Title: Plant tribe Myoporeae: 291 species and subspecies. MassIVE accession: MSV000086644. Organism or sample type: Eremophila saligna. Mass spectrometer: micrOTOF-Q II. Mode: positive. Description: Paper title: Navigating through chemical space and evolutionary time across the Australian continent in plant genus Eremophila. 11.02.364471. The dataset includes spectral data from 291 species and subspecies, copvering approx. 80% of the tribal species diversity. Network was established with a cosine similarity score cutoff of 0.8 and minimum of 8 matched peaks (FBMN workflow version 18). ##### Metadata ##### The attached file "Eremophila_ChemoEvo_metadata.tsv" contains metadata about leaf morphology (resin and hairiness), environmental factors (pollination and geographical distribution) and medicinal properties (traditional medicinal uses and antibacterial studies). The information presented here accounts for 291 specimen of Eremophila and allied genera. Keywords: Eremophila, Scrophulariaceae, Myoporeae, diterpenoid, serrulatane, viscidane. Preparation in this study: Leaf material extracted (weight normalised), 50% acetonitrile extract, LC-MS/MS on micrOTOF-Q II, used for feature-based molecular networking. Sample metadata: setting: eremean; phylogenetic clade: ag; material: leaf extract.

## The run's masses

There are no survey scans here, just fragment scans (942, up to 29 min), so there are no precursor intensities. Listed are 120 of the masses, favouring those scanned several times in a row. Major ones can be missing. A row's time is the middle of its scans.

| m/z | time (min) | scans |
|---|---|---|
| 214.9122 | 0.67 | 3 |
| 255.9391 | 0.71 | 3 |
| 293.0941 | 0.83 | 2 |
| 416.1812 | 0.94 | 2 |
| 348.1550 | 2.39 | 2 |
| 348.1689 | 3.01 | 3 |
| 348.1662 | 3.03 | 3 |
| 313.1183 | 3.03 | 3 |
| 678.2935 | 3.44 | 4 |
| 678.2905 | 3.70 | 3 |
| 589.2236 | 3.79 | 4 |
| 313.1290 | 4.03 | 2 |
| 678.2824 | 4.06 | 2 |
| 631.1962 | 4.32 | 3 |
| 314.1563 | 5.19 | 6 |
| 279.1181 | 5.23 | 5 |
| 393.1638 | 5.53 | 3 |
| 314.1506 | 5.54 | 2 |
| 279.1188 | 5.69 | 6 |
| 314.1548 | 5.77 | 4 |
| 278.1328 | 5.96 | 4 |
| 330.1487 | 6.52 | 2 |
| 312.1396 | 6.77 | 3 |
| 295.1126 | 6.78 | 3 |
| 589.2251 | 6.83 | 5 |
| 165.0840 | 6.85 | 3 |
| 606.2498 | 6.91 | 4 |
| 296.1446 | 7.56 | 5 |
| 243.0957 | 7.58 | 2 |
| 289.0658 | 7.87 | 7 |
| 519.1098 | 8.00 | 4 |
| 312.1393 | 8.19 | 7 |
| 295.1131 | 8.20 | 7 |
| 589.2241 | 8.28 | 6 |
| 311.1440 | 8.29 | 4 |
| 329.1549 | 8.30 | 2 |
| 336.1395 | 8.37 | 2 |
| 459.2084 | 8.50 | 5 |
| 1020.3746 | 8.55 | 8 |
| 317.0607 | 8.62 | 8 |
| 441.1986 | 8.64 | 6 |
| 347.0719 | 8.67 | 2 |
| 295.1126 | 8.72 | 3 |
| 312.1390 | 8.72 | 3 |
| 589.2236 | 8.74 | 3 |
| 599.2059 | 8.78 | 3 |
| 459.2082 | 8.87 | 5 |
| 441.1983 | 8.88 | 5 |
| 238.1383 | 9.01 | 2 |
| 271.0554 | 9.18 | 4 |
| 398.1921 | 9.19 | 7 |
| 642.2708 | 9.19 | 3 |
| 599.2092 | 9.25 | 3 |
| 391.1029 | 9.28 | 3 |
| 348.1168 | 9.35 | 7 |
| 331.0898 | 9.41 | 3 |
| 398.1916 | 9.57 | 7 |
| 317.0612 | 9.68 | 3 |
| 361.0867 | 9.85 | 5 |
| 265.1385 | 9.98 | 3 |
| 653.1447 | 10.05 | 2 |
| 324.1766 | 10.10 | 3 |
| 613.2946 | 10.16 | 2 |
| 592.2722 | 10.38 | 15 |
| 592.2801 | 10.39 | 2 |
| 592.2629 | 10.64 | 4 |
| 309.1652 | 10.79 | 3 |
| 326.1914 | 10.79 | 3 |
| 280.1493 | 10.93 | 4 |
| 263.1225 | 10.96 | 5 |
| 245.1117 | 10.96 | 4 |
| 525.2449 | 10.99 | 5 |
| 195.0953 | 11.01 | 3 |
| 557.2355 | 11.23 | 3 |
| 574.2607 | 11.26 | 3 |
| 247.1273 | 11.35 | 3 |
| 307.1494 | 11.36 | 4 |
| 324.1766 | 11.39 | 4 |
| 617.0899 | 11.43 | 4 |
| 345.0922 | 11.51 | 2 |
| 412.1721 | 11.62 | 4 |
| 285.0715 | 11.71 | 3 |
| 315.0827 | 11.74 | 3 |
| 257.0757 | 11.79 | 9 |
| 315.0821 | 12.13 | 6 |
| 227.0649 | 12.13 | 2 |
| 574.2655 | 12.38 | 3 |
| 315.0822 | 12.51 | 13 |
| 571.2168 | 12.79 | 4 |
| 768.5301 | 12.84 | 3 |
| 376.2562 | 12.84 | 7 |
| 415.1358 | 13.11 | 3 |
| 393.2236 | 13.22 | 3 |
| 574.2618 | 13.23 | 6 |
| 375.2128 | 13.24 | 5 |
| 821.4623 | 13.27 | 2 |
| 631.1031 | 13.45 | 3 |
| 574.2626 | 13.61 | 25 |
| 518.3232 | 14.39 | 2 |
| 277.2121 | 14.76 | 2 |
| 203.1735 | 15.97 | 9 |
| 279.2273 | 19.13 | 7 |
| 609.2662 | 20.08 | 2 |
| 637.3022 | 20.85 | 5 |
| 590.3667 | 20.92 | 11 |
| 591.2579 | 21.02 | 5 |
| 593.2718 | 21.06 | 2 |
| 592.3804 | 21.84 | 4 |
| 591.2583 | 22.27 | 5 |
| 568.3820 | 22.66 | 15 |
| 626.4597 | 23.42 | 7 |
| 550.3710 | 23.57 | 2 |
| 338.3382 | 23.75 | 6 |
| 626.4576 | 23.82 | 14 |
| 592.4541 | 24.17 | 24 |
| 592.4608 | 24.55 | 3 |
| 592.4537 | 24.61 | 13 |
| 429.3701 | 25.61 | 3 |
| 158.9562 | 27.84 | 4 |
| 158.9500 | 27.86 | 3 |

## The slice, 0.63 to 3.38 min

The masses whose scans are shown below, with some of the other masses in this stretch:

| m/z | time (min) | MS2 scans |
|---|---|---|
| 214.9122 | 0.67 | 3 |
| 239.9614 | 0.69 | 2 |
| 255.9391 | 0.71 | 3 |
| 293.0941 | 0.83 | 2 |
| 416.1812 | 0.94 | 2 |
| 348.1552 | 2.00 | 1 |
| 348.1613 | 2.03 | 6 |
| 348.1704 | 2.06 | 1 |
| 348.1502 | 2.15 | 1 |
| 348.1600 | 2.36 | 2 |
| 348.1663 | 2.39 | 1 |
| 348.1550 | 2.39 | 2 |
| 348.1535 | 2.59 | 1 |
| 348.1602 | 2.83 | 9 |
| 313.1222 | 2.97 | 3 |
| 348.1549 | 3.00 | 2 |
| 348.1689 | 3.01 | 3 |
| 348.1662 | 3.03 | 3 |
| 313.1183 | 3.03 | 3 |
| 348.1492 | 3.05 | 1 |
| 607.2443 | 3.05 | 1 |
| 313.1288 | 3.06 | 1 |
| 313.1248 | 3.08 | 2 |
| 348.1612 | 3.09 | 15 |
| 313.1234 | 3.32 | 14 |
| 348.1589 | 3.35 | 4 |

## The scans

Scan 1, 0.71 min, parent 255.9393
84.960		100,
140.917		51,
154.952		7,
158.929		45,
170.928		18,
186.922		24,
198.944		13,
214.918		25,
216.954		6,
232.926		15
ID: Likely inorganic or metal-containing ion.

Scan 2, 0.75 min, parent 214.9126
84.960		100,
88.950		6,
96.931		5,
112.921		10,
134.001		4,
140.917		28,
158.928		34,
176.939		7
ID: Likely inorganic or metal-containing ion.

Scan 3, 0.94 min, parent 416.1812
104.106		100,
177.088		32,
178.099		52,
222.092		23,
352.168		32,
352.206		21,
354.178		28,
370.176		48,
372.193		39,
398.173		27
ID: Best ion formula, uncertain: C21H26N3O6+.
Peaks:
m/z 104.106 C5H14NO+
m/z 177.088 C6H13N2O4+
m/z 222.092 C15H12NO+
m/z 352.168 C20H22N3O3+ (CH2O2 + H2O lost)
m/z 370.176 C20H24N3O4+ (CH2O2 lost)
m/z 372.193 C20H26N3O4+ (CO2 lost)
m/z 398.173 C21H24N3O5+ (H2O lost)

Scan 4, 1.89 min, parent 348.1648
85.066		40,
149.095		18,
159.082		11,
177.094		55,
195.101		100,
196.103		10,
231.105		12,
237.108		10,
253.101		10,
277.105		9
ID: C15H26NO8+; most likely C15H22O8 as [M+NH4]+. No structure assigned.
Peaks:
m/z 85.066 C5H9O+
m/z 149.095 C10H13O+
m/z 159.082 C11H11O+
m/z 195.101 C11H15O3+
m/z 277.105 C15H17O5+

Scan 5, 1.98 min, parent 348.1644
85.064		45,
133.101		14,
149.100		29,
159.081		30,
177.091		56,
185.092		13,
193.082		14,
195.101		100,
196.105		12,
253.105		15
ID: C15H26NO8+; most likely C15H22O8 as [M+NH4]+. No structure assigned. This scan alone may not settle the call.
Peaks:
m/z 85.064 C5H9O+
m/z 133.101 C10H13+
m/z 159.081 C11H11O+
m/z 177.091 C11H13O2+
m/z 195.101 C11H15O3+
m/z 253.105 C13H17O5+

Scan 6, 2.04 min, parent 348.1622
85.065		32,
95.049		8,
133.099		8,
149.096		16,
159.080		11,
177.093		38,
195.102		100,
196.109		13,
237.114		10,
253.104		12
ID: C15H26NO8+; most likely C15H22O8 as [M+NH4]+. No structure assigned. This scan alone may not settle the call.
Peaks:
m/z 85.065 C5H9O+
m/z 95.049 C6H7O+
m/z 133.099 C10H13+
m/z 149.096 C10H13O+
m/z 159.080 C11H11O+
m/z 195.102 C11H15O3+
m/z 237.114 C13H17O4+
m/z 253.104 C13H17O5+

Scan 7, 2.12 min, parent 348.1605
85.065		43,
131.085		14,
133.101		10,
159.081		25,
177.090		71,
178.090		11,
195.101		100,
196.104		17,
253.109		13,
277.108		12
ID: C15H26NO8+; most likely C15H22O8 as [M+NH4]+. No structure assigned. This scan alone may not settle the call.
Peaks:
m/z 85.065 C5H9O+
m/z 131.085 C10H11+
m/z 133.101 C10H13+
m/z 159.081 C11H11O+
m/z 177.090 C11H13O2+
m/z 195.101 C11H15O3+
m/z 253.109 C13H17O5+
m/z 277.108 C15H17O5+

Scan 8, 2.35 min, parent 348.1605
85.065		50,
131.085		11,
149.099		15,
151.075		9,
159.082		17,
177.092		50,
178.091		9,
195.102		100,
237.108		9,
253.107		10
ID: C15H26NO8+; most likely C15H22O8 as [M+NH4]+. No structure assigned. This scan alone may not settle the call.
Peaks:
m/z 85.065 C5H9O+
m/z 131.085 C10H11+
m/z 151.075 C9H11O2+
m/z 159.082 C11H11O+
m/z 177.092 C11H13O2+
m/z 195.102 C11H15O3+
m/z 253.107 C13H17O5+

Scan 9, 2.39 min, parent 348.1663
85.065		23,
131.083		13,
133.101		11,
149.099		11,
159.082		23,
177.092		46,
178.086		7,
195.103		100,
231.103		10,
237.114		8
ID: C15H26NO8+; most likely C15H22O8 as [M+NH4]+. No structure assigned.
Peaks:
m/z 85.065 C5H9O+
m/z 133.101 C10H13+
m/z 159.082 C11H11O+
m/z 177.092 C11H13O2+
m/z 178.086 C10H12NO2+
m/z 195.103 C11H15O3+
m/z 231.103 C14H15O3+
m/z 237.114 C13H17O4+

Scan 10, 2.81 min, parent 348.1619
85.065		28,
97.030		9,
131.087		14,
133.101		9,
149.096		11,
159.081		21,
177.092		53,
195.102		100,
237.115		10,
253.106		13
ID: C15H26NO8+; most likely C15H22O8 as [M+NH4]+. No structure assigned.
Peaks:
m/z 85.065 C5H9O+
m/z 131.087 C10H11+
m/z 133.101 C10H13+
m/z 149.096 C10H13O+
m/z 159.081 C11H11O+
m/z 177.092 C11H13O2+
m/z 195.102 C11H15O3+
m/z 237.115 C13H17O4+
m/z 253.106 C13H17O5+

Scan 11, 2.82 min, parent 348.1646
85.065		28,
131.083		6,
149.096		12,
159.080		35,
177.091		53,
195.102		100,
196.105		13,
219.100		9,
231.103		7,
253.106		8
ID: C15H26NO8+; most likely C15H22O8 as [M+NH4]+. No structure assigned.
Peaks:
m/z 85.065 C5H9O+
m/z 149.096 C10H13O+
m/z 159.080 C11H11O+
m/z 177.091 C11H13O2+
m/z 195.102 C11H15O3+
m/z 219.100 C13H15O3+
m/z 231.103 C14H15O3+
m/z 253.106 C13H17O5+

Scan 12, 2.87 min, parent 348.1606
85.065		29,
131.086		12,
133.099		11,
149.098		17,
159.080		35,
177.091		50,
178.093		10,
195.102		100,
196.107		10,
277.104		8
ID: C15H26NO8+; most likely C15H22O8 as [M+NH4]+. No structure assigned. This scan alone may not settle the call.
Peaks:
m/z 85.065 C5H9O+
m/z 131.086 C10H11+
m/z 149.098 C10H13O+
m/z 159.080 C11H11O+
m/z 177.091 C11H13O2+
m/z 195.102 C11H15O3+
m/z 277.104 C15H17O5+

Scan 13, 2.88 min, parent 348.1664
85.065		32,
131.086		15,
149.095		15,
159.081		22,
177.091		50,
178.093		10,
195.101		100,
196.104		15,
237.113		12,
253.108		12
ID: C15H26NO8+; most likely C15H22O8 as [M+NH4]+. No structure assigned.
Peaks:
m/z 85.065 C5H9O+
m/z 131.086 C10H11+
m/z 149.095 C10H13O+
m/z 159.081 C11H11O+
m/z 177.091 C11H13O2+
m/z 195.101 C11H15O3+
m/z 237.113 C13H17O4+
m/z 253.108 C13H17O5+

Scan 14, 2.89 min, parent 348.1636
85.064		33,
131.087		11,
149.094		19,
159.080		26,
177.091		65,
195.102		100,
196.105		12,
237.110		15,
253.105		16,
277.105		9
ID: C15H26NO8+; most likely C15H22O8 as [M+NH4]+. No structure assigned.
Peaks:
m/z 85.064 C5H9O+
m/z 131.087 C10H11+
m/z 149.094 C10H13O+
m/z 159.080 C11H11O+
m/z 177.091 C11H13O2+
m/z 195.102 C11H15O3+
m/z 237.110 C13H17O4+
m/z 253.105 C13H17O5+
m/z 277.105 C15H17O5+

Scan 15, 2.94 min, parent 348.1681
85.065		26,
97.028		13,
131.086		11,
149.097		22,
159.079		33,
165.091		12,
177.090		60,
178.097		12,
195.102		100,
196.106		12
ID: C15H26NO8+; most likely C15H22O8 as [M+NH4]+. No structure assigned.
Peaks:
m/z 85.065 C5H9O+
m/z 97.028 C5H5O2+
m/z 131.086 C10H11+
m/z 149.097 C10H13O+
m/z 159.079 C11H11O+
m/z 165.091 C10H13O2+
m/z 177.090 C11H13O2+
m/z 195.102 C11H15O3+

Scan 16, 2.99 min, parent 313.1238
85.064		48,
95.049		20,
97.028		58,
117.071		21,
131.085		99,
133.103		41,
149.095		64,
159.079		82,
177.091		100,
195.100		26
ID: Best ion formula, uncertain: C15H21O7+. This scan alone may not settle the call.
Peaks:
m/z 85.064 C5H9O+
m/z 95.049 C6H7O+
m/z 97.028 C5H5O2+
m/z 117.071 C9H9+
m/z 131.085 C10H11+
m/z 149.095 C10H13O+
m/z 159.079 C11H11O+
m/z 177.091 C11H13O2+
m/z 195.100 C11H15O3+

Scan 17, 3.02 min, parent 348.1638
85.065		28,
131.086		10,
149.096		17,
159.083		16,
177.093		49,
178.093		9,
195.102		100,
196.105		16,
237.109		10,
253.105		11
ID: C15H26NO8+; most likely C15H22O8 as [M+NH4]+. No structure assigned. This scan alone may not settle the call.
Peaks:
m/z 85.065 C5H9O+
m/z 131.086 C10H11+
m/z 149.096 C10H13O+
m/z 177.093 C11H13O2+
m/z 195.102 C11H15O3+
m/z 237.109 C13H17O4+
m/z 253.105 C13H17O5+

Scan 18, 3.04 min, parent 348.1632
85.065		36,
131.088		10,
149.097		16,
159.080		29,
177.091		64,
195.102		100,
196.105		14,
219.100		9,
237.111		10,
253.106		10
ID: C15H26NO8+; most likely C15H22O8 as [M+NH4]+. No structure assigned. This scan alone may not settle the call.
Peaks:
m/z 85.065 C5H9O+
m/z 149.097 C10H13O+
m/z 159.080 C11H11O+
m/z 177.091 C11H13O2+
m/z 195.102 C11H15O3+
m/z 219.100 C13H15O3+
m/z 237.111 C13H17O4+
m/z 253.106 C13H17O5+

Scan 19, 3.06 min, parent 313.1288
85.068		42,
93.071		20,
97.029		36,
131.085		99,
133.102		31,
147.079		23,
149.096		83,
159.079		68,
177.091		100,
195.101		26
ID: C15H21O7+; most likely C15H20O7 as [M+H]+. No structure assigned.
Peaks:
m/z 93.071 C7H9+
m/z 97.029 C5H5O2+
m/z 131.085 C10H11+
m/z 133.102 C10H13+
m/z 147.079 C10H11O+
m/z 149.096 C10H13O+
m/z 159.079 C11H11O+
m/z 177.091 C11H13O2+
m/z 195.101 C11H15O3+

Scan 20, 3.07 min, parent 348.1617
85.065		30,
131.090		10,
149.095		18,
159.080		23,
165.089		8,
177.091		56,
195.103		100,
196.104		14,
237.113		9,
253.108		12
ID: C15H26NO8+; most likely C15H22O8 as [M+NH4]+. No structure assigned. This scan alone may not settle the call.
Peaks:
m/z 85.065 C5H9O+
m/z 149.095 C10H13O+
m/z 159.080 C11H11O+
m/z 177.091 C11H13O2+
m/z 195.103 C11H15O3+
m/z 237.113 C13H17O4+
m/z 253.108 C13H17O5+

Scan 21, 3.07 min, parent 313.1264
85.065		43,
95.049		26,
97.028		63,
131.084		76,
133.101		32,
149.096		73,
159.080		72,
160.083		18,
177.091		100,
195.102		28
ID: C15H21O7+; most likely C15H20O7 as [M+H]+. No structure assigned.
Peaks:
m/z 85.065 C5H9O+
m/z 95.049 C6H7O+
m/z 97.028 C5H5O2+
m/z 131.084 C10H11+
m/z 133.101 C10H13+
m/z 149.096 C10H13O+
m/z 159.080 C11H11O+
m/z 177.091 C11H13O2+
m/z 195.102 C11H15O3+

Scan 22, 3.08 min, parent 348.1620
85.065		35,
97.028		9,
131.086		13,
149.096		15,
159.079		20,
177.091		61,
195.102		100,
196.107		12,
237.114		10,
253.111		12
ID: C15H26NO8+; most likely C15H22O8 as [M+NH4]+. No structure assigned. This scan alone may not settle the call.
Peaks:
m/z 85.065 C5H9O+
m/z 97.028 C5H5O2+
m/z 131.086 C10H11+
m/z 149.096 C10H13O+
m/z 159.079 C11H11O+
m/z 177.091 C11H13O2+
m/z 195.102 C11H15O3+
m/z 237.114 C13H17O4+

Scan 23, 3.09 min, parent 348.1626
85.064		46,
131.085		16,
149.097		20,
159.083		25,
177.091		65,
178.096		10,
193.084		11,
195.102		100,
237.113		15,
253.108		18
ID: C15H26NO8+; most likely C15H22O8 as [M+NH4]+. No structure assigned. This scan alone may not settle the call.
Peaks:
m/z 85.064 C5H9O+
m/z 131.085 C10H11+
m/z 149.097 C10H13O+
m/z 177.091 C11H13O2+
m/z 195.102 C11H15O3+
m/z 237.113 C13H17O4+
m/z 253.108 C13H17O5+

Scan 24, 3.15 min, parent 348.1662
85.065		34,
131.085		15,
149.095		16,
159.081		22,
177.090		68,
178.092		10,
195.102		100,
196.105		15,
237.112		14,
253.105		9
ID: C15H26NO8+; most likely C15H22O8 as [M+NH4]+. No structure assigned.
Peaks:
m/z 85.065 C5H9O+
m/z 131.085 C10H11+
m/z 149.095 C10H13O+
m/z 159.081 C11H11O+
m/z 177.090 C11H13O2+
m/z 195.102 C11H15O3+
m/z 237.112 C13H17O4+
m/z 253.105 C13H17O5+

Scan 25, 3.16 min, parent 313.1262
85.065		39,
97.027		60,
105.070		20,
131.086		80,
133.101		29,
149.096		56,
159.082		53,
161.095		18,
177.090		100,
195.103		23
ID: Best ion formula, uncertain: C15H21O7+. This scan alone may not settle the call.
Peaks:
m/z 85.065 C5H9O+
m/z 97.027 C5H5O2+
m/z 105.070 C8H9+
m/z 131.086 C10H11+
m/z 133.101 C10H13+
m/z 149.096 C10H13O+
m/z 159.082 C11H11O+
m/z 161.095 C11H13O+
m/z 177.090 C11H13O2+
m/z 195.103 C11H15O3+

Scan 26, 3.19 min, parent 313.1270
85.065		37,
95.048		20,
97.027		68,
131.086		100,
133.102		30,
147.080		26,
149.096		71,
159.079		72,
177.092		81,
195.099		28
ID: Best ion formula, uncertain: C15H21O7+. This scan alone may not settle the call.
Peaks:
m/z 85.065 C5H9O+
m/z 95.048 C6H7O+
m/z 97.027 C5H5O2+
m/z 131.086 C10H11+
m/z 133.102 C10H13+
m/z 147.080 C10H11O+
m/z 149.096 C10H13O+
m/z 159.079 C11H11O+
m/z 177.092 C11H13O2+

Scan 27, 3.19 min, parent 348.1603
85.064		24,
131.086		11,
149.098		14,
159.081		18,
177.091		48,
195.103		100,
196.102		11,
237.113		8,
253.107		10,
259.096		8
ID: C15H26NO8+; most likely C15H22O8 as [M+NH4]+. No structure assigned. This scan alone may not settle the call.
Peaks:
m/z 85.064 C5H9O+
m/z 131.086 C10H11+
m/z 149.098 C10H13O+
m/z 159.081 C11H11O+
m/z 177.091 C11H13O2+
m/z 195.103 C11H15O3+
m/z 237.113 C13H17O4+
m/z 253.107 C13H17O5+
m/z 259.096 C15H15O4+

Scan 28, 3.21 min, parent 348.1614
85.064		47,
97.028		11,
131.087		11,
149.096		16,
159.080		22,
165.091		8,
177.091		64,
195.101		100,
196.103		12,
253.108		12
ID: C15H26NO8+; most likely C15H22O8 as [M+NH4]+. No structure assigned. This scan alone may not settle the call.
Peaks:
m/z 85.064 C5H9O+
m/z 97.028 C5H5O2+
m/z 131.087 C10H11+
m/z 149.096 C10H13O+
m/z 159.080 C11H11O+
m/z 165.091 C10H13O2+
m/z 177.091 C11H13O2+
m/z 195.101 C11H15O3+
m/z 253.108 C13H17O5+

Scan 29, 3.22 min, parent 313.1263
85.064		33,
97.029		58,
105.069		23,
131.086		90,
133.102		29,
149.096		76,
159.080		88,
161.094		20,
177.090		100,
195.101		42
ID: Best ion formula, uncertain: C15H21O7+. This scan alone may not settle the call.
Peaks:
m/z 85.064 C5H9O+
m/z 97.029 C5H5O2+
m/z 105.069 C8H9+
m/z 131.086 C10H11+
m/z 133.102 C10H13+
m/z 149.096 C10H13O+
m/z 159.080 C11H11O+
m/z 161.094 C11H13O+
m/z 177.090 C11H13O2+
m/z 195.101 C11H15O3+

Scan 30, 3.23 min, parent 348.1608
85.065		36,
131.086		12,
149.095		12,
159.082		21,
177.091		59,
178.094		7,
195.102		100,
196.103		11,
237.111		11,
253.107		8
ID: C15H26NO8+; most likely C15H22O8 as [M+NH4]+. No structure assigned.
Peaks:
m/z 85.065 C5H9O+
m/z 131.086 C10H11+
m/z 149.095 C10H13O+
m/z 159.082 C11H11O+
m/z 177.091 C11H13O2+
m/z 195.102 C11H15O3+
m/z 237.111 C13H17O4+
m/z 253.107 C13H17O5+

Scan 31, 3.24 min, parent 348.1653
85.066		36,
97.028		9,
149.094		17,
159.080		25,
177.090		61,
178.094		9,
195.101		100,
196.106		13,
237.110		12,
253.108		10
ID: C15H26NO8+; most likely C15H22O8 as [M+NH4]+. No structure assigned.
Peaks:
m/z 85.066 C5H9O+
m/z 97.028 C5H5O2+
m/z 149.094 C10H13O+
m/z 159.080 C11H11O+
m/z 177.090 C11H13O2+
m/z 195.101 C11H15O3+
m/z 237.110 C13H17O4+
m/z 253.108 C13H17O5+

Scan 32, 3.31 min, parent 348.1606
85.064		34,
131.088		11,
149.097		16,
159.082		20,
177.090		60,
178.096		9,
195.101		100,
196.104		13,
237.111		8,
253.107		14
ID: C15H26NO8+; most likely C15H22O8 as [M+NH4]+. No structure assigned. This scan alone may not settle the call.
Peaks:
m/z 85.064 C5H9O+
m/z 149.097 C10H13O+
m/z 177.090 C11H13O2+
m/z 195.101 C11H15O3+
m/z 237.111 C13H17O4+
m/z 253.107 C13H17O5+

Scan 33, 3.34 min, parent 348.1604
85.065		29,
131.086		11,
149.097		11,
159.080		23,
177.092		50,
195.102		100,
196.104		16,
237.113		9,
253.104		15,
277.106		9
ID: Best ion formula, uncertain: C15H26NO8+. This scan alone may not settle the call.
Peaks:
m/z 85.065 C5H9O+
m/z 131.086 C10H11+
m/z 149.097 C10H13O+
m/z 159.080 C11H11O+
m/z 177.092 C11H13O2+
m/z 195.102 C11H15O3+
m/z 237.113 C13H17O4+
m/z 253.104 C13H17O5+
m/z 277.106 C15H17O5+

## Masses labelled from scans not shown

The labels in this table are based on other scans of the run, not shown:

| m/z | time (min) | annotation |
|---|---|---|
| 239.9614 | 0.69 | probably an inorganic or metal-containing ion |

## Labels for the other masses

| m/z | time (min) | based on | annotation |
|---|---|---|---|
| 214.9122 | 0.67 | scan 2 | probably an inorganic or metal-containing ion |
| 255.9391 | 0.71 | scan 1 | probably an inorganic or metal-containing ion |
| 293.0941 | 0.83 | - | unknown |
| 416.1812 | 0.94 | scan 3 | tentatively C21H26N3O6+ |
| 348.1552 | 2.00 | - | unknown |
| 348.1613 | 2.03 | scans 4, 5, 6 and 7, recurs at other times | probably C15H22O8 [M+NH4]+ (perhaps background, or a peak's tail) |
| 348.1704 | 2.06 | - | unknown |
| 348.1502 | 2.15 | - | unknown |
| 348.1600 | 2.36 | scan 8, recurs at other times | probably C15H22O8 [M+NH4]+ (perhaps background, or a peak's tail) |
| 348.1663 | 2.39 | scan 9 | probably C15H22O8 [M+NH4]+ |
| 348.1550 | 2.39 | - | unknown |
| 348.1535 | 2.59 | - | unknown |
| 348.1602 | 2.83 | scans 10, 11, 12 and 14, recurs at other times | probably C15H22O8 [M+NH4]+ (perhaps background, or a peak's tail) |
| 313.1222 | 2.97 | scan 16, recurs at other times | tentatively C15H21O7+ (perhaps background, or a peak's tail) |
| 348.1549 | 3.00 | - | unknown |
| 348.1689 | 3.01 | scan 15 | probably C15H22O8 [M+NH4]+ |
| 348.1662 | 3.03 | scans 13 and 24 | probably C15H22O8 [M+NH4]+ |
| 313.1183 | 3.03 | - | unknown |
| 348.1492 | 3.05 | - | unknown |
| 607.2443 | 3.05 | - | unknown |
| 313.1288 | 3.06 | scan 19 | probably C15H20O7 [M+H]+ |
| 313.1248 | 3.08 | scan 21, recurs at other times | probably C15H20O7 [M+H]+ (perhaps background, or a peak's tail) |
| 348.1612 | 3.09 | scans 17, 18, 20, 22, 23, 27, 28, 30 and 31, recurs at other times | probably C15H22O8 [M+NH4]+ (perhaps background, or a peak's tail) |
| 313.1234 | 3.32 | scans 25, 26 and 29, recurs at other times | tentatively C15H21O7+ (perhaps background, or a peak's tail) |
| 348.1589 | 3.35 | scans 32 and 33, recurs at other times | probably C15H22O8 [M+NH4]+ (perhaps background, or a peak's tail) |